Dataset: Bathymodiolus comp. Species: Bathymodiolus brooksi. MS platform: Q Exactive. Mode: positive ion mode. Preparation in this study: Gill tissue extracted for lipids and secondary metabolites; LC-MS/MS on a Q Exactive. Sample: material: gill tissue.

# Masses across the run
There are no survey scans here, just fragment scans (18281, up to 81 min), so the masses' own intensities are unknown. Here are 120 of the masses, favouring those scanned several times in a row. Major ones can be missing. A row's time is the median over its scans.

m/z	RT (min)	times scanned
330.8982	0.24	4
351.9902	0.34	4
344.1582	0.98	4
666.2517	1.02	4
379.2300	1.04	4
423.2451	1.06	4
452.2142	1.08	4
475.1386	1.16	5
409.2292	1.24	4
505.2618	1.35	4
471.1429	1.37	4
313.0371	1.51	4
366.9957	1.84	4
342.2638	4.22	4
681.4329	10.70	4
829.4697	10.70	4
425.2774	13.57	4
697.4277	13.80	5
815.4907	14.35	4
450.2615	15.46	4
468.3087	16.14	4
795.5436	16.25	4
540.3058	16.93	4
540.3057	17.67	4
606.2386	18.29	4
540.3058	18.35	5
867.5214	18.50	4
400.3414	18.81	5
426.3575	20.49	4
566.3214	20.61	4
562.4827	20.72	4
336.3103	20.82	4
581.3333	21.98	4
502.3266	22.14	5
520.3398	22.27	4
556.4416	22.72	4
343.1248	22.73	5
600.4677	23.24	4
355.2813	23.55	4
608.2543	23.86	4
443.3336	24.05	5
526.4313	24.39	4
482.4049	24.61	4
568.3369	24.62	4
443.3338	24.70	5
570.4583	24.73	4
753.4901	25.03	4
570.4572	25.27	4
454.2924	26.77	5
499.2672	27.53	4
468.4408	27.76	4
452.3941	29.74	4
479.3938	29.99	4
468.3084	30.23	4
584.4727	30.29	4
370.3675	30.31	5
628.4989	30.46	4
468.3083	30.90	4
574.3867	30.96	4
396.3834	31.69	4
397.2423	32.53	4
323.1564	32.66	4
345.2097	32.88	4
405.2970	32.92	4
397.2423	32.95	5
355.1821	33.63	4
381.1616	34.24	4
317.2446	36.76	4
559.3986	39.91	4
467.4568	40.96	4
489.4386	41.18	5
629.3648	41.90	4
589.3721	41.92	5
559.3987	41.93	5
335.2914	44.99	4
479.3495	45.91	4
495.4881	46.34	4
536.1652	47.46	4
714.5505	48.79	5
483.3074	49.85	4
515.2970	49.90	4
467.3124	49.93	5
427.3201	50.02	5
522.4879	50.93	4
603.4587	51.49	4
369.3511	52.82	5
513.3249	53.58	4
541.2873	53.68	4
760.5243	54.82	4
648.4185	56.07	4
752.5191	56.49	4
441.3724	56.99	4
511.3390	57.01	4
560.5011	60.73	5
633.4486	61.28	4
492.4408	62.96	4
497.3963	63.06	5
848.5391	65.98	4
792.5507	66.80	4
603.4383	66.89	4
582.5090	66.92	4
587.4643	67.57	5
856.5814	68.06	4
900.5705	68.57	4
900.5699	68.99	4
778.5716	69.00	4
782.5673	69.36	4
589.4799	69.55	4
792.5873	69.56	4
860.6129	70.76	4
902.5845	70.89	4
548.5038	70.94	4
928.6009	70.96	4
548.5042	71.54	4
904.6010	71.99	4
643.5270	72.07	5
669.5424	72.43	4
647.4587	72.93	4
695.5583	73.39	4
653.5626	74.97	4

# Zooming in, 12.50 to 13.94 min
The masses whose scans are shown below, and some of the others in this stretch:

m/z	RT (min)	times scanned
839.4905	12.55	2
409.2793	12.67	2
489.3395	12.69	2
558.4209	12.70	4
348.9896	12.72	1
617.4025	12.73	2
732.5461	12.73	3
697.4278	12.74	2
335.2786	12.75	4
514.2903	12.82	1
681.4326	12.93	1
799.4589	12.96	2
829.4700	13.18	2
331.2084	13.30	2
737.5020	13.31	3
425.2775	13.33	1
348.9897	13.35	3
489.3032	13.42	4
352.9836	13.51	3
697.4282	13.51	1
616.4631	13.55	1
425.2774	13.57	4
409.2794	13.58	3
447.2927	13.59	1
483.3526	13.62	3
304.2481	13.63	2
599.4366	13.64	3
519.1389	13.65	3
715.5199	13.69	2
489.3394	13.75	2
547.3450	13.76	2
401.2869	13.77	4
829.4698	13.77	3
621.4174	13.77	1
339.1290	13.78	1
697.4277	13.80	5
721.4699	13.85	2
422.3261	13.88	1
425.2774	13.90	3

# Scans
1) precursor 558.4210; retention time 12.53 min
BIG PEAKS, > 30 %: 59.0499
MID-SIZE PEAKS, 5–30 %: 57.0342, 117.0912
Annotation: PPG (9), CC(O)COC(C)COC(C)COC(C)COC(C)COC(C)COC(C)COC(C)COC(C)CO or a close isomer (C27H56O10, [M+NH4]+). (p = 0.92). Likely class: Organooxygen compounds.
Candidates for C27H56O10 [M+NH4]+, with the chance of each:
  0.48 PPG (9), CC(O)COC(C)COC(C)COC(C)COC(C)COC(C)COC(C)COC(C)COC(C)CO
  0.52 other
Fragment ions:
  57.0342 C3H5O+
  59.0499 C3H7O+
  117.0912 C6H13O2+

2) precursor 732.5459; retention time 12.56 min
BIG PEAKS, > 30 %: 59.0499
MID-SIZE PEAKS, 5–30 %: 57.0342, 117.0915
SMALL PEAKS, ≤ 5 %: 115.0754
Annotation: [M+NH4]+ of C36H74O13: PPG (12), CC(O)COC(C)COC(C)COC(C)COC(C)COC(C)COC(C)COC(C)COC(C)COC(C)COC(C)COC(C)CO. (p = 0.93). Likely class: Organooxygen compounds.
Candidates for C36H74O13 [M+NH4]+, with the chance of each:
  0.93 PPG (12), CC(O)COC(C)COC(C)COC(C)COC(C)COC(C)COC(C)COC(C)COC(C)COC(C)COC(C)COC(C)CO
  0.07 other
Fragment ions:
  57.0342 C3H5O+
  59.0499 C3H7O+
  115.0754 C6H11O2+
  117.0915 C6H13O2+

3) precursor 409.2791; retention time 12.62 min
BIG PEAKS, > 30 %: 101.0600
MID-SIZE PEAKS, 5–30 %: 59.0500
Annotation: Composition C20H41O8+; not identified further. (p = 0.92).
Candidates for C20H40O8 [M+H]+, with the chance of each:
  0.11 CC(=O)OCC(C)OCC(C)OCC(C)OCC(C)OCC(C)OCC(C)O (in silico)
  0.08 CC(=O)OC(C)COC(C)COC(C)COC(C)COC(C)COC(C)CO (in silico)
  0.81 other
Fragment ions:
  59.0500 C3H7O+
  101.0600 C5H9O2+

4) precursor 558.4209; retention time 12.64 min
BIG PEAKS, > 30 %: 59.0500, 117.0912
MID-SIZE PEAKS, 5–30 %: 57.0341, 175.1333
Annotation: PPG (9), CC(O)COC(C)COC(C)COC(C)COC(C)COC(C)COC(C)COC(C)COC(C)CO or a close isomer (C27H56O10, [M+NH4]+). (p = 0.93). Likely class: Organooxygen compounds.
Candidates for C27H56O10 [M+NH4]+, with the chance of each:
  0.49 PPG (9), CC(O)COC(C)COC(C)COC(C)COC(C)COC(C)COC(C)COC(C)COC(C)CO
  0.51 other
Fragment ions:
  57.0341 C3H5O+
  59.0500 C3H7O+
  117.0912 C6H13O2+
  175.1333 C9H19O3+

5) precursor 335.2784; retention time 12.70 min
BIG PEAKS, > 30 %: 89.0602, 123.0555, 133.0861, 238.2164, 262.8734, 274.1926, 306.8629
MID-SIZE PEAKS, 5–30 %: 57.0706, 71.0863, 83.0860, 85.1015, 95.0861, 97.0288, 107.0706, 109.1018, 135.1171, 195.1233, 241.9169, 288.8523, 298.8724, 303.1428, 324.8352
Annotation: Best ion formula, uncertain: C18H39O5+. Some main peaks are unassigned, so the spectrum may be mixed.

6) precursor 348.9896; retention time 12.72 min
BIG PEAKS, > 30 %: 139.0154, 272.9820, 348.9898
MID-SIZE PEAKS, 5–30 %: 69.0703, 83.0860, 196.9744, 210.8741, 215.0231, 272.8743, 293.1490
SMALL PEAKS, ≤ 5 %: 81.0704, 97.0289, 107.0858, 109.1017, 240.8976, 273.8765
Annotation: [M+Na]+ of C9H18Cl3O4P; probably Tris(1-chloro-2-propyl)phosphate, CC(CCl)OP(=O)(OC(C)CCl)OC(C)CCl or a near isomer. (p = 0.78). Likely class: Organic phosphoric acids and derivatives.
Candidates for C9H18Cl3O4P [M+Na]+, with the chance of each:
  0.46 Tris(1-chloro-2-propyl)phosphate, CC(CCl)OP(=O)(OC(C)CCl)OC(C)CCl
  0.09 Tris(3-chloropropyl) phosphate, O=P(OCCCCl)(OCCCCl)OCCCCl
  0.06 Tris(2-chloropropyl) phosphate, CC(Cl)COP(=O)(OCC(C)Cl)OCC(C)Cl
  0.05 bis(1-chloropropan-2-yl) 2-chloropropyl phosphate, CC(Cl)COP(=O)(OC(C)CCl)OC(C)CCl
  0.34 other
Fragment ions:
  69.0703 C5H9+
  81.0704 C6H9+
  83.0860 C6H11+
  107.0858 C8H11+
  109.1017 C8H13+
  215.0231 C6H13ClO4P+
  272.9820 C6H13Cl2NaO4P+
  348.9898 precursor

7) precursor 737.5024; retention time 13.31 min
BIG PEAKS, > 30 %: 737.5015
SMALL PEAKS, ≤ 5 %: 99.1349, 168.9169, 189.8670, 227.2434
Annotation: Composition C36H74NaO13+; not identified further. This ion alone may not settle the call.

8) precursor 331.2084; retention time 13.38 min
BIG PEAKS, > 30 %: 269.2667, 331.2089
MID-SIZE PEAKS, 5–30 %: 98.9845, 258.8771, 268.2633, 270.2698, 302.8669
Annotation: Composition C15H32NaO6+; not identified further. This ion alone may not settle the call. Some main peaks are unassigned, so the spectrum may be mixed.

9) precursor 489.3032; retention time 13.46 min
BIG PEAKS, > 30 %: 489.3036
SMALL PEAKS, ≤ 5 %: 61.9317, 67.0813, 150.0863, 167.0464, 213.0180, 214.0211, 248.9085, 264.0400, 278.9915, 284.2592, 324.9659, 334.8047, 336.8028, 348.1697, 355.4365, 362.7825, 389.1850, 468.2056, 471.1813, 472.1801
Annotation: Composition C23H46NaO9+; not identified further. This ion alone may not settle the call.

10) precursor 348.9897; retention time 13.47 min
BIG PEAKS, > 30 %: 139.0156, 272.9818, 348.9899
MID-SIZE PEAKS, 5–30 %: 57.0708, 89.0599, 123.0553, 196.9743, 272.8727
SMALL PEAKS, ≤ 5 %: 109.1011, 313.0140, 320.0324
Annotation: Composition C9H18Cl3NaO4P+; not identified further.

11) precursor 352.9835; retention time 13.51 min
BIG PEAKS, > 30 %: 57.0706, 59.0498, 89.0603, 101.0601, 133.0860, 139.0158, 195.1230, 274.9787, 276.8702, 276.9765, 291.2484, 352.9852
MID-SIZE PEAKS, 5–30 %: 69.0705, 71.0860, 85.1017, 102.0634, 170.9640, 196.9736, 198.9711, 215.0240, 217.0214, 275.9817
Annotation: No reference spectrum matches. Formula: undetermined. Low-mass fragments fit 133.0860 C6H13O3+, 101.0601 C5H9O2+, 89.0603 C4H9O2+, 85.1017 C6H13+, 71.0860 C5H11+, 69.0705 C5H9+, 59.0498 C3H7O+. Possible markers: 133.0860 (polyethylene glycol unit), 89.0603 (polyethylene glycol unit).

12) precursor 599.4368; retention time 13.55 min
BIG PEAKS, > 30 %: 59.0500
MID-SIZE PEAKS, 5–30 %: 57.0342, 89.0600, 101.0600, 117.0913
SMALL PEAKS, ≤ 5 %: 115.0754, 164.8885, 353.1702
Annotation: [M+H]+ of C30H62O11; a weak lead is CC(O)COC(C)COC(C)COC(C)COC(C)COCC(C)OCC(C)OCC(C)OCC(C)OCC(C)O or something close to it. (p = 0.52). Likely class: Organooxygen compounds.
Fragment ions:
  57.0342 C3H5O+
  59.0500 C3H7O+
  89.0600 C4H9O2+
  101.0600 C5H9O2+
  115.0754 C6H11O2+
  117.0913 C6H13O2+

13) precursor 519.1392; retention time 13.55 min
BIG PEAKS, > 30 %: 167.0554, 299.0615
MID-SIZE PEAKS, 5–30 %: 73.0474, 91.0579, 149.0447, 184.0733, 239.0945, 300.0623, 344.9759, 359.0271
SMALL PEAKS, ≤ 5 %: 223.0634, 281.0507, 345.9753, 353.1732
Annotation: Reads as siloxane background ion. (p = 0.95)

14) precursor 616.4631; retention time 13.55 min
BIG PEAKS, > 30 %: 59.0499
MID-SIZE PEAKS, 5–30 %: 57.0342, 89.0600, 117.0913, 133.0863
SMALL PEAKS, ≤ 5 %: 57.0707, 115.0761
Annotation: PPG (10), CC(O)COC(C)COC(C)COC(C)COC(C)COC(C)COC(C)COC(C)COC(C)COC(C)CO or a close isomer (C30H62O11, [M+NH4]+). (p = 0.95). Likely class: Organooxygen compounds.
Candidates for C30H62O11 [M+NH4]+, with the chance of each:
  0.34 PPG (10), CC(O)COC(C)COC(C)COC(C)COC(C)COC(C)COC(C)COC(C)COC(C)COC(C)CO
  0.66 other
Fragment ions:
  57.0342 C3H5O+
  57.0707 C4H9+
  59.0499 C3H7O+
  89.0600 C4H9O2+
  115.0761 C6H11O2+
  117.0913 C6H13O2+
  133.0863 C6H13O3+

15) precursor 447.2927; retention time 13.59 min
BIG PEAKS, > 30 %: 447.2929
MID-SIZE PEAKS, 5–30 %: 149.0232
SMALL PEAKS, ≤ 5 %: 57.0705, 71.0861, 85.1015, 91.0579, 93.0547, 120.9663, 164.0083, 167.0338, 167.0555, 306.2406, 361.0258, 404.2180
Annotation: Best ion formula, uncertain: C21H44NaO8+. This ion alone may not settle the call.

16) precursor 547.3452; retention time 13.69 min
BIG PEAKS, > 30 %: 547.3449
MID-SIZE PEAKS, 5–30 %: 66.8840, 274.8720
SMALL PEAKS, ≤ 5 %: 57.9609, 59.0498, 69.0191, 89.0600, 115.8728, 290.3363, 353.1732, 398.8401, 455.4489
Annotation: Composition C26H52NaO10+; not identified further. This ion alone may not settle the call.

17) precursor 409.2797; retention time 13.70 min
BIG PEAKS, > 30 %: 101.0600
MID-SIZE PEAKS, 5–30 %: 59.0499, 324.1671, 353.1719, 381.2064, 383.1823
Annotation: Best ion formula, uncertain: C20H41O8+. This spectrum alone may not be enough to confirm it. (p = 0.59).
Fragment ions:
  59.0499 C3H7O+
  101.0600 C5H9O2+

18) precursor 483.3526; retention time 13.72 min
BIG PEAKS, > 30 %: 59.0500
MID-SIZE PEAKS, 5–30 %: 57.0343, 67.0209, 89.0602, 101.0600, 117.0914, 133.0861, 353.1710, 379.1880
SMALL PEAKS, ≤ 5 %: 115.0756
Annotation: [M+H]+ of C24H50O9; best candidate, uncertain: PPG (8), CC(O)COC(C)COC(C)COC(C)COC(C)COC(C)COC(C)COC(C)CO. (p = 0.56). Likely class: Organooxygen compounds.
Candidates for C24H50O9 [M+H]+, with the chance of each:
  0.56 PPG (8), CC(O)COC(C)COC(C)COC(C)COC(C)COC(C)COC(C)COC(C)CO
  0.44 other
Fragment ions:
  57.0343 C3H5O+
  59.0500 C3H7O+
  89.0602 C4H9O2+
  101.0600 C5H9O2+
  115.0756 C6H11O2+
  117.0914 C6H13O2+
  133.0861 C6H13O3+

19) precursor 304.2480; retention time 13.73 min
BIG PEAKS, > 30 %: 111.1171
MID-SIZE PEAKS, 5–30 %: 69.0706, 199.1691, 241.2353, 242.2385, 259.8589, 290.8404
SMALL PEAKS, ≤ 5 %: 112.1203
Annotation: [M+NH4]+ of C16H30O4; best candidate, uncertain: 2,2,4-Trimethyl-1,3-pentadienol diisobutyrate, CC(C)C(=O)OCC(C)(C)C(OC(=O)C(C)C)C(C)C. (p = 0.69).
Candidates for C16H30O4 [M+NH4]+, with the chance of each:
  0.69 2,2,4-Trimethyl-1,3-pentadienol diisobutyrate, CC(C)C(=O)OCC(C)(C)C(OC(=O)C(C)C)C(C)C
  0.05 (3-butanoyloxy-2,2,4-trimethylpentyl) butanoate, CCCC(=O)OCC(C)(C)C(OC(=O)CCC)C(C)C
  0.26 other
Fragment ions:
  69.0706 C5H9+
  111.1171 C8H15+
  199.1691 C12H23O2+

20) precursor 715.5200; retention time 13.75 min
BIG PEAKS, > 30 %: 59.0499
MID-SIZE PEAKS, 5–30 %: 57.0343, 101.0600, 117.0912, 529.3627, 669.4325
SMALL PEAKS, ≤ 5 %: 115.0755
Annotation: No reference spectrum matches. Formula: undetermined. Low-mass fragments fit 117.0912 C6H13O2+, 101.0600 C5H9O2+.

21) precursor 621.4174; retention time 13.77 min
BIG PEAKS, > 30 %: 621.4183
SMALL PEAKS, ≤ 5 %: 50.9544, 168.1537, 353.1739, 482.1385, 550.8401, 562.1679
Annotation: Composition C30H62NaO11+; not identified further. This ion alone may not settle the call.

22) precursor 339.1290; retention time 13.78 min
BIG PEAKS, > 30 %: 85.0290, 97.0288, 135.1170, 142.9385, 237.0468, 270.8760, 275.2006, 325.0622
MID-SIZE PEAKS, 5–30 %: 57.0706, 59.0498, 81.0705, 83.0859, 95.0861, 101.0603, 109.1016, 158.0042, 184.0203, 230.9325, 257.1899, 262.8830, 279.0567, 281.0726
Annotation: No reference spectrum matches. Formula: undetermined. Low-mass fragments fit 135.1170 C10H15+, 109.1016 C8H13+, 101.0603 C5H9O2+, 97.0288 C5H5O2+, 95.0861 C7H11+, 85.0290 C4H5O2+, 83.0859 C6H11+, 81.0705 C6H9+, 59.0498 C3H7O+.

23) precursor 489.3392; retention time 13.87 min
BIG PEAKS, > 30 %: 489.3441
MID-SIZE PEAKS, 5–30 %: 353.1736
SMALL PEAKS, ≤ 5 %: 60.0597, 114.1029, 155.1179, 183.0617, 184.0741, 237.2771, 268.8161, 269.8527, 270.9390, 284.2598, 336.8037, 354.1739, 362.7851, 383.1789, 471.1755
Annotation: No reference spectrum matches. Formula: undetermined. Low-mass fragments fit 155.1179 C8H15N2O+, 114.1029 C5H12N3+.

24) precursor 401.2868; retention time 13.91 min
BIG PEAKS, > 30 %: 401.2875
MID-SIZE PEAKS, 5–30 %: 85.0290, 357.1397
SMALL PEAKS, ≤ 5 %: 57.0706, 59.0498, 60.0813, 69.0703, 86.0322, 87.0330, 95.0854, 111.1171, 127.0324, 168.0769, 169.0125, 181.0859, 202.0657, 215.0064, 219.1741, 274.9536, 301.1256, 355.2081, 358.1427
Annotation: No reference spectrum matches. Formula: undetermined. Low-mass fragments fit 168.0769 C7H10N3O2+, 111.1171 C8H15+, 95.0854 C7H11+, 85.0290 C4H5O2+, 69.0703 C5H9+, 60.0813 C3H10N+, 59.0498 C3H7O+, 57.0706 C4H9+. Possible markers: 85.0290 (the acylcarnitine marker).

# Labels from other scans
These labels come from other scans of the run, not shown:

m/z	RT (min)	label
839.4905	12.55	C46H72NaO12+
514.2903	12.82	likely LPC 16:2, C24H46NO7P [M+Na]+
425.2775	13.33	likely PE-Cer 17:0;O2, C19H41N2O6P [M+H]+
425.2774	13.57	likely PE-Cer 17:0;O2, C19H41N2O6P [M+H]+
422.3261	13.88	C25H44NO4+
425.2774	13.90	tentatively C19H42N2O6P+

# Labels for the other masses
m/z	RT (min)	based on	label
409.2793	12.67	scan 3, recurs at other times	C20H41O8+ (perhaps background, or a peak's tail)
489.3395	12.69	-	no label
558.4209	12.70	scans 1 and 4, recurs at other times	PPG (9) or an isomer, C27H56O10 [M+NH4]+, usually a lab contaminant (perhaps background, or a peak's tail)
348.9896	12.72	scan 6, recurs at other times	likely Tris(1-chloro-2-propyl)phosphate or an isomer, C9H18Cl3O4P [M+Na]+, usually a lab contaminant (perhaps background, or a peak's tail)
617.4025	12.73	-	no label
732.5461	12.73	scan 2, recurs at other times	PPG (12), C36H74O13 [M+NH4]+, usually a lab contaminant (perhaps background, or a peak's tail)
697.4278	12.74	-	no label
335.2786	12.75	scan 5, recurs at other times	tentatively C18H39O5+ (the spectrum may be mixed) (perhaps background, or a peak's tail)
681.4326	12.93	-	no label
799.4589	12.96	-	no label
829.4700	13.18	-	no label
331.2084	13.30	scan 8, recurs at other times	probably C15H32NaO6+ (the spectrum may be mixed) (perhaps background, or a peak's tail)
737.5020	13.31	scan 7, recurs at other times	probably C36H74NaO13+ (perhaps background, or a peak's tail)
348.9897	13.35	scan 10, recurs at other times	probably C9H18Cl3NaO4P+ (perhaps background, or a peak's tail)
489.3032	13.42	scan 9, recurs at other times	probably C23H46NaO9+ (perhaps background, or a peak's tail)
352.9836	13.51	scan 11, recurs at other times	no label (perhaps background, or a peak's tail)
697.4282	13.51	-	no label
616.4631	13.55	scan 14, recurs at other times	PPG (10) or an isomer, C30H62O11 [M+NH4]+, usually a lab contaminant (perhaps background, or a peak's tail)
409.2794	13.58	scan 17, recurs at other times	tentatively C20H41O8+ (perhaps background, or a peak's tail)
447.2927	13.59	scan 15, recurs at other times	tentatively C21H44NaO8+ (perhaps background, or a peak's tail)
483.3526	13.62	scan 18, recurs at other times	tentatively PPG (8), C24H50O9 [M+H]+, usually a lab contaminant (perhaps background, or a peak's tail)
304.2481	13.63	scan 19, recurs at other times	tentatively 2,2,4-Trimethyl-1,3-pentadienol diisobutyrate, C16H30O4 [M+NH4]+, usually a lab contaminant (perhaps background, or a peak's tail)
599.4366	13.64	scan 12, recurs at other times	tentatively CC(O)COC(C)COC(C)COC(C)COC(C)COCC(C)OCC(C)OCC(C)OCC(C)OCC(C)O or an isomer, C30H62O11 [M+H]+, usually a lab contaminant (perhaps background, or a peak's tail)
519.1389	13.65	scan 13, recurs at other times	probably a siloxane background ion (perhaps background, or a peak's tail)
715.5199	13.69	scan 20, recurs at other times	no label (perhaps background, or a peak's tail)
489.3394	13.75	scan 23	no label
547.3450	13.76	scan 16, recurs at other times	probably C26H52NaO10+ (perhaps background, or a peak's tail)
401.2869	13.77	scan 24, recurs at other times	no label (perhaps background, or a peak's tail)
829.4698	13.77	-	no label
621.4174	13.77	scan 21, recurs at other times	probably C30H62NaO11+ (perhaps background, or a peak's tail)
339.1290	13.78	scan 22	no label
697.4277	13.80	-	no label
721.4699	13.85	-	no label